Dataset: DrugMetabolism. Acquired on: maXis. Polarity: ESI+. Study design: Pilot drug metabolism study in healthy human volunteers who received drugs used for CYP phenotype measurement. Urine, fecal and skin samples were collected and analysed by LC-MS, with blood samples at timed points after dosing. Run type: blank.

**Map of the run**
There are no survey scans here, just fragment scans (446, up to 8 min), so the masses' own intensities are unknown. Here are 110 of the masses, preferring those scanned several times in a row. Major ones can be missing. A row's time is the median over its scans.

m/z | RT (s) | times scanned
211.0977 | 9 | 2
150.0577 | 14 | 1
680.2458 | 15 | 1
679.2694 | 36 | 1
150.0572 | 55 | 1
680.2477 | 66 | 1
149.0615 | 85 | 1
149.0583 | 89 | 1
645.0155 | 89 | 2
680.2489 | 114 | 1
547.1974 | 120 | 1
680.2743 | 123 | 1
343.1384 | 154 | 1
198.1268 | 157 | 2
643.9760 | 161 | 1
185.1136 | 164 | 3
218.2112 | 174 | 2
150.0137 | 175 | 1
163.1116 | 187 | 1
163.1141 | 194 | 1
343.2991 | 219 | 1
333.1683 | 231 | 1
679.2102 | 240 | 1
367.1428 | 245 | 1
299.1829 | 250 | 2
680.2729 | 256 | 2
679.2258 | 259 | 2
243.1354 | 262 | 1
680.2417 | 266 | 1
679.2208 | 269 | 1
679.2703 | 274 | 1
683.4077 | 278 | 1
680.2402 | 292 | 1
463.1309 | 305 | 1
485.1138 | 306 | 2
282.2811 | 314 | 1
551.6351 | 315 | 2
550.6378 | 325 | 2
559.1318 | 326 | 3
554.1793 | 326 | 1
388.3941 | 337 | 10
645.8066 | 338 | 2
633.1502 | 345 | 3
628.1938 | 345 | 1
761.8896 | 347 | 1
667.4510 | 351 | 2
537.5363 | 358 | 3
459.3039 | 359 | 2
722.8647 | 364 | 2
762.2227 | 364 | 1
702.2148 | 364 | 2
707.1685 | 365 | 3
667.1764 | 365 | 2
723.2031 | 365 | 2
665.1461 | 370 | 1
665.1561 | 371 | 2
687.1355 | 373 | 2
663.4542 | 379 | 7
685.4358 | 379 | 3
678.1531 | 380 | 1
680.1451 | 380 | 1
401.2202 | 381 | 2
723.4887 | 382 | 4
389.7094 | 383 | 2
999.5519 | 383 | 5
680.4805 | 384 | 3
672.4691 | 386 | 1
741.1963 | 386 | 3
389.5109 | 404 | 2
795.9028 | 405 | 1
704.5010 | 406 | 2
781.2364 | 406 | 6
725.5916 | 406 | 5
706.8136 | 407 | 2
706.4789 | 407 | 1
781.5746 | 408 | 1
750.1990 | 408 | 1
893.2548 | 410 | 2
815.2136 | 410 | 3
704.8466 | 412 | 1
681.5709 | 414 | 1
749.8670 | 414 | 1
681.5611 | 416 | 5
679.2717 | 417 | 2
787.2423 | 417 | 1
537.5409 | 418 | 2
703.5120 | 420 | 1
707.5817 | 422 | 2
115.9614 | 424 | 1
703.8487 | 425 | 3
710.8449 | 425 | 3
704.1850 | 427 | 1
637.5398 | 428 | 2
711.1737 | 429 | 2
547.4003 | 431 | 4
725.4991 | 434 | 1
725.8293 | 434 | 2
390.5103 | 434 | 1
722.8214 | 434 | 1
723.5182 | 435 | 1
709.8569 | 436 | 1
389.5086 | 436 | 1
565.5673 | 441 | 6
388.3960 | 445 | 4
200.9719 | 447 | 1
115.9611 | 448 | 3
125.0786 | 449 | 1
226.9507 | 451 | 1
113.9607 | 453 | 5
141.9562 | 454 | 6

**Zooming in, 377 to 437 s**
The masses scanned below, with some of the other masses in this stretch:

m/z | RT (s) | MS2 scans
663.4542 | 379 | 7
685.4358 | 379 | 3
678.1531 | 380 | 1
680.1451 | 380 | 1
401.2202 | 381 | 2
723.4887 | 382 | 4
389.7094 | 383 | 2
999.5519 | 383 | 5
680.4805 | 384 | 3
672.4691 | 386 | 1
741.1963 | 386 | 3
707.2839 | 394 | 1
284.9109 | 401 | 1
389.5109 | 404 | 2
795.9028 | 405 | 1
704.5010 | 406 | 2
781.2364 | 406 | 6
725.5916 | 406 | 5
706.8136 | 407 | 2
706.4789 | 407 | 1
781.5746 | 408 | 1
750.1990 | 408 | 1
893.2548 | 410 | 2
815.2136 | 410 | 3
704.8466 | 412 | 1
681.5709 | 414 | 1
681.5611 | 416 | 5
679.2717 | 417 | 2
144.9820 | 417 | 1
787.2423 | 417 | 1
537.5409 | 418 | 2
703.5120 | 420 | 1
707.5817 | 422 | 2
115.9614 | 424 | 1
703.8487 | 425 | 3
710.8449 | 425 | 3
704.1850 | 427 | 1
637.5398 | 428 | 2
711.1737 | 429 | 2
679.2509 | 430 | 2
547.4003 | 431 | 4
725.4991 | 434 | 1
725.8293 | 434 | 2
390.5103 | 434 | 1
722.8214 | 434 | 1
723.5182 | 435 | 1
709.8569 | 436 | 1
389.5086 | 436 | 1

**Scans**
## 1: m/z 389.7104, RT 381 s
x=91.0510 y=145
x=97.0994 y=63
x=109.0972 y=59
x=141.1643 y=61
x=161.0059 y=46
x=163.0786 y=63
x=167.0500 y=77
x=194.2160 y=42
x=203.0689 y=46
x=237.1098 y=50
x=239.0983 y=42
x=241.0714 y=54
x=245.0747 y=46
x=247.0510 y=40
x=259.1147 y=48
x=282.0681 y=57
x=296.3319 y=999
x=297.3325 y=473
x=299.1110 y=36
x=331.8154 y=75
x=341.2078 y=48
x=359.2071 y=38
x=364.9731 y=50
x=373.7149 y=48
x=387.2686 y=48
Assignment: Fragments with one fitting formula: 141.1643 C10H21+, 97.0994 C7H13+.

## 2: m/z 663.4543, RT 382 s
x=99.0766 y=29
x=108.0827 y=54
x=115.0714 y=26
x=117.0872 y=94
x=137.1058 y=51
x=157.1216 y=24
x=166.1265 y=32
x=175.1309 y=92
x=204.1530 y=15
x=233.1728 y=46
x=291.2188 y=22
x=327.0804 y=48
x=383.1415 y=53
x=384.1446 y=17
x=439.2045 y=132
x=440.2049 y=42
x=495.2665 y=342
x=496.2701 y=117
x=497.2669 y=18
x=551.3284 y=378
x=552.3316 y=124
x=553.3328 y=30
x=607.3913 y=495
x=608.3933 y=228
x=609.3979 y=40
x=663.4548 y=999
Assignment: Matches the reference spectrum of Tris(2,4-di-tert-butylphenyl)phosphate. Formula C42H63O4P, ion [M+H]+, structure CC(C)(C)c1ccc(OP(=O)(Oc2ccc(C(C)(C)C)cc2C(C)(C)C)Oc2ccc(C(C)(C)C)cc2C(C)(C)C)c(C(C)(C)C)c1. (Organic phosphoric acids and derivatives).
Peaks:
- 663.4548 C42H64O4P+ (precursor)
- 607.3913 C38H56O4P+ (loss of C4H8)
- 551.3284 C34H48O4P+
- 495.2665 C30H40O4P+
- 439.2045 C26H32O4P+
- 383.1415 C22H24O4P+

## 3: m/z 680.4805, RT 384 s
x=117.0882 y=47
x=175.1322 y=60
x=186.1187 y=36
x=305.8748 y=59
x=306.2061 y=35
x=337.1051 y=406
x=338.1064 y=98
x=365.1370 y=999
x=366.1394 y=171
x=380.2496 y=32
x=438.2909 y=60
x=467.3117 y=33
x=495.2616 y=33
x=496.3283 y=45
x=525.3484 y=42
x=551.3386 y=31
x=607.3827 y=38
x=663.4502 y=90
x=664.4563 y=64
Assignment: Elutes with scan 2, and the two masses fit one molecule, C42H63O4P, as [M+H]+ there and [M+NH4]+ here. The ion is then C42H67NO4P+.

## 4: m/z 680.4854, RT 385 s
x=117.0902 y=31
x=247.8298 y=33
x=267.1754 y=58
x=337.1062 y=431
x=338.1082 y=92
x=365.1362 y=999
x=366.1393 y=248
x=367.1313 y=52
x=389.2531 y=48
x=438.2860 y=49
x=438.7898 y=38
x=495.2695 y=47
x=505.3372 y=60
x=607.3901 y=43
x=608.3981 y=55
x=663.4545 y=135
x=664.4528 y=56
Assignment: Comes out with scan 2, and together they fit one molecule, C42H63O4P, as [M+H]+ there and [M+NH4]+ here. That would make the ion C42H67NO4P+.

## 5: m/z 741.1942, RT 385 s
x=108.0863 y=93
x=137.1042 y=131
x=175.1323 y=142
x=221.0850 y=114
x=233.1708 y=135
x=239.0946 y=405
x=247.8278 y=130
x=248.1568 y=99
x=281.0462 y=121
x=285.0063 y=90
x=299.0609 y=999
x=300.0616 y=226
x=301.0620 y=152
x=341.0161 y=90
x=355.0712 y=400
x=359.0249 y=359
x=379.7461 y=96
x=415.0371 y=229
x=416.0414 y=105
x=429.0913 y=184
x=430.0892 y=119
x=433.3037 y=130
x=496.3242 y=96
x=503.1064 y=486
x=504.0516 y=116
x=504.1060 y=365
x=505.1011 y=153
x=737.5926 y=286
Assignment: Likely siloxane background ion. A better scan would help confirm this. (p = 0.93)

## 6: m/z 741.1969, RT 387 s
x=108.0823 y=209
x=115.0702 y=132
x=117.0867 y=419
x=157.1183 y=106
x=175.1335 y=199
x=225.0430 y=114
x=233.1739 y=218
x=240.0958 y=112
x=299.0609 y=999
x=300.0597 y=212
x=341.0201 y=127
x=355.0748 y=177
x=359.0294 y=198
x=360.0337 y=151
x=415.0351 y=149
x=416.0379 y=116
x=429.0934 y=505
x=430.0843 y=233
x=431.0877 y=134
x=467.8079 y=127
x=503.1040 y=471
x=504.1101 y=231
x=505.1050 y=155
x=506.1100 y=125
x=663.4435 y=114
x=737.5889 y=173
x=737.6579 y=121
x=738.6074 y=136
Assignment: Likely siloxane background ion. A better scan would help confirm this. (p = 0.92)

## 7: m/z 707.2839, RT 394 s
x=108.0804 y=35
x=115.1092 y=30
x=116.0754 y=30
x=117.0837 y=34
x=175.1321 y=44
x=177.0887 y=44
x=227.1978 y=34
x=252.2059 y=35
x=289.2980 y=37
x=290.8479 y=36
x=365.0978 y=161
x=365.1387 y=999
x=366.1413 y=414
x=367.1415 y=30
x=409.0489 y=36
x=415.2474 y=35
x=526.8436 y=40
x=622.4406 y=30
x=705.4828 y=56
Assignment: Best ion formula, uncertain: C40H44NaO10+. This ion alone may not settle the call. (p = 0.53).
Peaks:
- 175.1321 C9H19O3+

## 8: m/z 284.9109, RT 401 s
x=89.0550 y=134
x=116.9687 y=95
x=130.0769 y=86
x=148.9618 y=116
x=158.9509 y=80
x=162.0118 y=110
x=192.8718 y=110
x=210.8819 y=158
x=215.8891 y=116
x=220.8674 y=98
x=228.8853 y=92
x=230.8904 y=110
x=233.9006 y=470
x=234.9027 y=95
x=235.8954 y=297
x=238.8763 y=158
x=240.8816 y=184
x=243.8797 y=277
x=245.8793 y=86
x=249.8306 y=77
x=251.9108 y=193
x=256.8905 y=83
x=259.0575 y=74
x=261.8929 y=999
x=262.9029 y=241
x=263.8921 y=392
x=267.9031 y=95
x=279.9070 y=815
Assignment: Likely inorganic or metal-containing ion. A better scan would help confirm this. (p = 0.72)

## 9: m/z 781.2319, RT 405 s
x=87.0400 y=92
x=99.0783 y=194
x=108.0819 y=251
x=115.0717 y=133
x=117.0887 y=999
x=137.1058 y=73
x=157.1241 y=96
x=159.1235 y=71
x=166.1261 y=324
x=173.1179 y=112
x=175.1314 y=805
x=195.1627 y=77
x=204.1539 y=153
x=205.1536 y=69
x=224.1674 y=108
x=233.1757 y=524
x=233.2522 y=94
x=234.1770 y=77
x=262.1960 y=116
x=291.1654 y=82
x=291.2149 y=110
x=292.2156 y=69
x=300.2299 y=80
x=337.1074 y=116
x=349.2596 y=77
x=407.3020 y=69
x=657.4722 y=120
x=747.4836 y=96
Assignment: Fragments with one fitting formula: 108.0819 C7H10N+.

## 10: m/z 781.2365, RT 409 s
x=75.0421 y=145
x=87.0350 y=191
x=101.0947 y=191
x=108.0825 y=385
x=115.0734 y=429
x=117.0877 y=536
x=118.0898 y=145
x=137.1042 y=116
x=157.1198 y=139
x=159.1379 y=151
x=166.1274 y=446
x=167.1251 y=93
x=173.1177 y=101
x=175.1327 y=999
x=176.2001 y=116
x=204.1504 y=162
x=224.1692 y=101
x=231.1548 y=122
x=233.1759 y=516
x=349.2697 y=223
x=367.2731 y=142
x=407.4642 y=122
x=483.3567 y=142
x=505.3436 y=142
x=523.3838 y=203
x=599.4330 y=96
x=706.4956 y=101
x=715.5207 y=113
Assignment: Fragments with one fitting formula: 75.0421 C3H7O2+.

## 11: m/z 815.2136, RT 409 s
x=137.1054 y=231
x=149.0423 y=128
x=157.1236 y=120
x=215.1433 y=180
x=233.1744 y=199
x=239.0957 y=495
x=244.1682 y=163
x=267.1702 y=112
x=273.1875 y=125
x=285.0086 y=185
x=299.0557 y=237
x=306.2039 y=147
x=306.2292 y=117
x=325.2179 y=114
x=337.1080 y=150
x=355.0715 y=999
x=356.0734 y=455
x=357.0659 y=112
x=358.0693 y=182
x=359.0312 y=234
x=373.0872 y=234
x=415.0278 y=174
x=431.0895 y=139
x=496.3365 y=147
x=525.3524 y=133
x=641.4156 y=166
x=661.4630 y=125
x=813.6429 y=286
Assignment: Likely siloxane background ion. A better scan would help confirm this. (p = 0.93)

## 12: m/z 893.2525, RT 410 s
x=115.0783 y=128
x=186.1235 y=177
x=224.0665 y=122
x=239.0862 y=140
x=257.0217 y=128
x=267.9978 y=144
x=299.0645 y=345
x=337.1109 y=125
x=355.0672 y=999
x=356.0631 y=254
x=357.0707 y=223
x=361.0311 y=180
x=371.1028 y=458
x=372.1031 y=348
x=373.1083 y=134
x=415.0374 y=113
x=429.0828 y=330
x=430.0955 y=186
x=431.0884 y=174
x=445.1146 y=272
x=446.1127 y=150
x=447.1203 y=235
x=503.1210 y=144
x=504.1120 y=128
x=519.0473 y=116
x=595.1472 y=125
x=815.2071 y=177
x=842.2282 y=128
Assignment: Likely siloxane background ion. A better scan would help confirm this. (p = 0.93)

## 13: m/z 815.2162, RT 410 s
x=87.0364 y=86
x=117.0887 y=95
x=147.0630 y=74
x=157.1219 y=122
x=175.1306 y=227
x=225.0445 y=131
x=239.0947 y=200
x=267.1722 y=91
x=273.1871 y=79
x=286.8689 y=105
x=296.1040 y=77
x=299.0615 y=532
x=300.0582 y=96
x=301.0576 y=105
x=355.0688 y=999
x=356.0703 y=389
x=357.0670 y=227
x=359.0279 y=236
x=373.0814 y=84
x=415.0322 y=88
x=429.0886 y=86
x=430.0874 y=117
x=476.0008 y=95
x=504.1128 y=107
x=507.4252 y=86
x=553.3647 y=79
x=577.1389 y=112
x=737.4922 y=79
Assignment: Likely siloxane background ion. A better scan would help confirm this. (p = 0.93)

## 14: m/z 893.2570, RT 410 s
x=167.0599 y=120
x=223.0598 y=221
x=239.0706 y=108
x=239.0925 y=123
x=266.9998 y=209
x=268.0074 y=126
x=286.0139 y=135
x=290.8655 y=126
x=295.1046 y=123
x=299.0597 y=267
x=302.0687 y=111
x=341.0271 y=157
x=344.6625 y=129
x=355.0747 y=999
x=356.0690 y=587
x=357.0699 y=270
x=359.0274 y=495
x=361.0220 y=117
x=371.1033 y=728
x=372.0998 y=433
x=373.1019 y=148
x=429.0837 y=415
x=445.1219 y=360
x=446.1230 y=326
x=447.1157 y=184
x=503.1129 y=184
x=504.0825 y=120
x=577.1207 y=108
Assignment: Likely siloxane background ion. A better scan would help confirm this. (p = 0.93)

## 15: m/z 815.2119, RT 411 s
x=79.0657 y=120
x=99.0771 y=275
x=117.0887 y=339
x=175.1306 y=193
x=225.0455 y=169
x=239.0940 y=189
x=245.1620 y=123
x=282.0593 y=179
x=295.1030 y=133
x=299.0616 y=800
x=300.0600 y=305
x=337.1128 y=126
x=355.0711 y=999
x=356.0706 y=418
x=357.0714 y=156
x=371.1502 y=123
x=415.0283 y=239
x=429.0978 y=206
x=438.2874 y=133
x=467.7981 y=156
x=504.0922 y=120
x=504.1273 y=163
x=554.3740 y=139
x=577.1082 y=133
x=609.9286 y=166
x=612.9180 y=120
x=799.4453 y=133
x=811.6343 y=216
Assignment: Likely siloxane background ion. A better scan would help confirm this. (p = 0.93)

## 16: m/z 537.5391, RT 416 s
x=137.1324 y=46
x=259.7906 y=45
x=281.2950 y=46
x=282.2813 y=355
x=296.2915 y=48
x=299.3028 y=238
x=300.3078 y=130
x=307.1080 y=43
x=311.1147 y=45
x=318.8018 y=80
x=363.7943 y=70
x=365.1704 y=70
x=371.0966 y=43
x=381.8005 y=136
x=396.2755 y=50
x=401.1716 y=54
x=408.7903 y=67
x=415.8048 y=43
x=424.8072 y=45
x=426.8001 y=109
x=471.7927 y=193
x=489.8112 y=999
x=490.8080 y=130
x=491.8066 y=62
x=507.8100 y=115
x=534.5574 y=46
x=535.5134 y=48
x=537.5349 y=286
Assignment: Best ion formula, uncertain: C34H69N2O2+. A better scan would help confirm this. Much of the strong signal is not assigned to this ion.

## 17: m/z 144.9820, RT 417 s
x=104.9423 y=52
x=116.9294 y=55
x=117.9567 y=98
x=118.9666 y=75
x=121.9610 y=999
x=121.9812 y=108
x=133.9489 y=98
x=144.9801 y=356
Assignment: Best ion formula, uncertain: C2H7ClO3P+. A better scan would help confirm this. Much of the strong signal is not assigned to this ion.

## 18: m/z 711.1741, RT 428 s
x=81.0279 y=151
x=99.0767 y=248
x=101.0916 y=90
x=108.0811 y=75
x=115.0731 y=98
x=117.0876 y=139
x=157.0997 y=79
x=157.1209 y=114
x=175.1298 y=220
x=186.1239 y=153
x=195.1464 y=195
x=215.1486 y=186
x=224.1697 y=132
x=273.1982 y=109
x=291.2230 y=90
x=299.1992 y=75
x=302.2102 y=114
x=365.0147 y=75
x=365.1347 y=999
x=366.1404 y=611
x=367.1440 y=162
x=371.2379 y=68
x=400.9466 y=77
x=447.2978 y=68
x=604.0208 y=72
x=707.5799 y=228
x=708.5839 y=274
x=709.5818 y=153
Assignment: Fragments with one fitting formula: 108.0811 C7H10N+.

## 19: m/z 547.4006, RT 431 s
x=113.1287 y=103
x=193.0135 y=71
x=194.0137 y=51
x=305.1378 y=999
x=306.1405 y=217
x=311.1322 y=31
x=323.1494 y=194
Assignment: [M+H]+ of C33H54O6; a weak lead is Tris(2-ethylhexyl)trimellitate, CCCCC(CC)COC(=O)c1ccc(C(=O)OCC(CC)CCCC)c(C(=O)OCC(CC)CCCC)c1 or something close to it. A better scan would help confirm this. (p = 0.52).
Candidates for C33H54O6 [M+H]+, with the chance of each:
- Tris(2-ethylhexyl)trimellitate, CCCCC(CC)COC(=O)c1ccc(C(=O)OCC(CC)CCCC)c(C(=O)OCC(CC)CCCC)c1 (0.37)
- trioctyl benzene-1,2,4-tricarboxylate, CCCCCCCCOC(=O)c1ccc(C(=O)OCCCCCCCC)c(C(=O)OCCCCCCCC)c1 (0.19)
- tris(2-methylheptyl) benzene-1,2,4-tricarboxylate, CCCCCC(C)COC(=O)c1ccc(C(=O)OCC(C)CCCCC)c(C(=O)OCC(C)CCCCC)c1 (0.08)
- CCCCCC(C)COC(=O)c1ccc(C(=O)OCCC(C)CCCC)c(C(=O)OCCCCC(C)CC)c1 (0.03)
- something else (0.33)
Peaks:
- 323.1494 C17H23O6+
- 305.1378 C17H21O5+
- 193.0135 C9H5O5+

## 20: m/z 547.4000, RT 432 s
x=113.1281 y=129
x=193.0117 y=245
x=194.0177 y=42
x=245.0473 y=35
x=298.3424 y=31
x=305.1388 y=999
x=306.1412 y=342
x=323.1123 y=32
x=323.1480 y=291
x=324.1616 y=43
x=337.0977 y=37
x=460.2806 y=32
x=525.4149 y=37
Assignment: [M+H]+ of C33H54O6; a weak lead is Tris(2-ethylhexyl)trimellitate, CCCCC(CC)COC(=O)c1ccc(C(=O)OCC(CC)CCCC)c(C(=O)OCC(CC)CCCC)c1 or something close to it. A better scan would help confirm this. (p = 0.52).
Candidates for C33H54O6 [M+H]+, with the chance of each:
- Tris(2-ethylhexyl)trimellitate, CCCCC(CC)COC(=O)c1ccc(C(=O)OCC(CC)CCCC)c(C(=O)OCC(CC)CCCC)c1 (0.36)
- trioctyl benzene-1,2,4-tricarboxylate, CCCCCCCCOC(=O)c1ccc(C(=O)OCCCCCCCC)c(C(=O)OCCCCCCCC)c1 (0.16)
- CCCCCC(C)COC(=O)c1ccc(C(=O)OCCC(C)CCCC)c(C(=O)OCCCCC(C)CC)c1 (0.04)
- trioctan-2-yl benzene-1,2,4-tricarboxylate, CCCCCCC(C)OC(=O)c1ccc(C(=O)OC(C)CCCCCC)c(C(=O)OC(C)CCCCCC)c1 (0.03)
- tris(2-methylheptyl) benzene-1,2,4-tricarboxylate, CCCCCC(C)COC(=O)c1ccc(C(=O)OCC(C)CCCCC)c(C(=O)OCC(C)CCCCC)c1 (0.03)
- something else (0.38)
Peaks:
- 323.1480 C17H23O6+
- 305.1388 C17H21O5+
- 193.0117 C9H5O5+

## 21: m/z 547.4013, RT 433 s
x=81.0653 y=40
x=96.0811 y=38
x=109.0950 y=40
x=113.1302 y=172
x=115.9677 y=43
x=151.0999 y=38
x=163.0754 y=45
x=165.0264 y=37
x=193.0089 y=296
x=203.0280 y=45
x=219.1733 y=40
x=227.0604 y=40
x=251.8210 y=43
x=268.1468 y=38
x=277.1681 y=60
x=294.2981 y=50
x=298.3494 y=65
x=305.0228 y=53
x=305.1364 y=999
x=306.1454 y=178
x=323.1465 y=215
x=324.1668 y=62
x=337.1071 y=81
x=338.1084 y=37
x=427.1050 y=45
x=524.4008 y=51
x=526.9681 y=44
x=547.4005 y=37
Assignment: [M+H]+ of C33H54O6; a weak lead is Tris(2-ethylhexyl)trimellitate, CCCCC(CC)COC(=O)c1ccc(C(=O)OCC(CC)CCCC)c(C(=O)OCC(CC)CCCC)c1 or something close to it. (p = 0.54). Likely class: Benzene and substituted derivatives.
Candidates for C33H54O6 [M+H]+, with the chance of each:
- Tris(2-ethylhexyl)trimellitate, CCCCC(CC)COC(=O)c1ccc(C(=O)OCC(CC)CCCC)c(C(=O)OCC(CC)CCCC)c1 (0.32)
- trioctyl benzene-1,2,4-tricarboxylate, CCCCCCCCOC(=O)c1ccc(C(=O)OCCCCCCCC)c(C(=O)OCCCCCCCC)c1 (0.19)
- tris(2-methylheptyl) benzene-1,2,4-tricarboxylate, CCCCCC(C)COC(=O)c1ccc(C(=O)OCC(C)CCCCC)c(C(=O)OCC(C)CCCCC)c1 (0.08)
- CCCCCC(C)COC(=O)c1ccc(C(=O)OCCC(C)CCCC)c(C(=O)OCCCCC(C)CC)c1 (0.04)
- something else (0.37)
Peaks:
- 547.4005 C33H55O6+ (precursor)
- 323.1465 C17H23O6+
- 305.1364 C17H21O5+
- 163.0754 C10H11O2+

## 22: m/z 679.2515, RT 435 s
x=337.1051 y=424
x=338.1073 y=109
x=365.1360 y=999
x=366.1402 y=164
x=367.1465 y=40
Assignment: Formula candidates: C40H39O10+ 0.16; C38H40NaO10+ 0.14.

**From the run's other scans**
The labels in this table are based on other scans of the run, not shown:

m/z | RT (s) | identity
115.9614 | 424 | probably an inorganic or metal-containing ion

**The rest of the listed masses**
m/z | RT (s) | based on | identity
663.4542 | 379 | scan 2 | putatively Tris(2,4-di-tert-butylphenyl)phosphate, C42H63O4P [M+H]+, usually a lab contaminant
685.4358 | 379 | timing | probably [M+Na]+ of the molecule that gives 663.4542 (putatively Tris(2,4-di-tert-butylphenyl)phosphate), usually a lab contaminant
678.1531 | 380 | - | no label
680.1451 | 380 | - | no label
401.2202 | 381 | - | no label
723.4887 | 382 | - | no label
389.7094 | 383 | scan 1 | no label
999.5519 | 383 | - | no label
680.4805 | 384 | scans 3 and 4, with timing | probably [M+NH4]+ of the molecule that gives 663.4542 (putatively Tris(2,4-di-tert-butylphenyl)phosphate), usually a lab contaminant
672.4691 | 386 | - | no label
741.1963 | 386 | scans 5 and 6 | probably a siloxane background ion
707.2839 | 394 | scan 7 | tentatively C40H44NaO10+
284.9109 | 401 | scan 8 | probably an inorganic or metal-containing ion
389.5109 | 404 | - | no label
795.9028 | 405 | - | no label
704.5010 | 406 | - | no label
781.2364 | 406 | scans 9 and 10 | no label
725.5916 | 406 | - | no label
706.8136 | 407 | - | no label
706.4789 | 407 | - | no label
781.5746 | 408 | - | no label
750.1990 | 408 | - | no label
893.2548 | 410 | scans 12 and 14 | probably a siloxane background ion
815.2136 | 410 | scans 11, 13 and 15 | probably a siloxane background ion
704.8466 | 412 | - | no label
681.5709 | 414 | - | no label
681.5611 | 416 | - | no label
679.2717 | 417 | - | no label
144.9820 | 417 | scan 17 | tentatively C2H7ClO3P+ (the spectrum may be mixed)
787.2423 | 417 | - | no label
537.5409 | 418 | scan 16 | tentatively C34H69N2O2+ (the spectrum may be mixed)
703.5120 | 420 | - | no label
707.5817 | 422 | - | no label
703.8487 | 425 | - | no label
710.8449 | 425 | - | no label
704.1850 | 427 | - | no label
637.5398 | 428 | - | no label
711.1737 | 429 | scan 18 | no label
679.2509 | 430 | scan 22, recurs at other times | no label (perhaps background, or a peak's tail)
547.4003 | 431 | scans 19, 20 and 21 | tentatively Tris(2-ethylhexyl)trimellitate or an isomer, C33H54O6 [M+H]+, usually a lab contaminant
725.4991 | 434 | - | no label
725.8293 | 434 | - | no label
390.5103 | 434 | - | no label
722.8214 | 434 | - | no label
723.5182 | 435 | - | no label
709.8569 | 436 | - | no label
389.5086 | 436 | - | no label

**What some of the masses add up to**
- At 379 s, 3 masses probably come from one molecule, putatively Tris(2,4-di-tert-butylphenyl)phosphate (C42H63O4P), usually a lab contaminant: 663.4542 [M+H]+, 685.4358 [M+Na]+ and 680.4805 [M+NH4]+.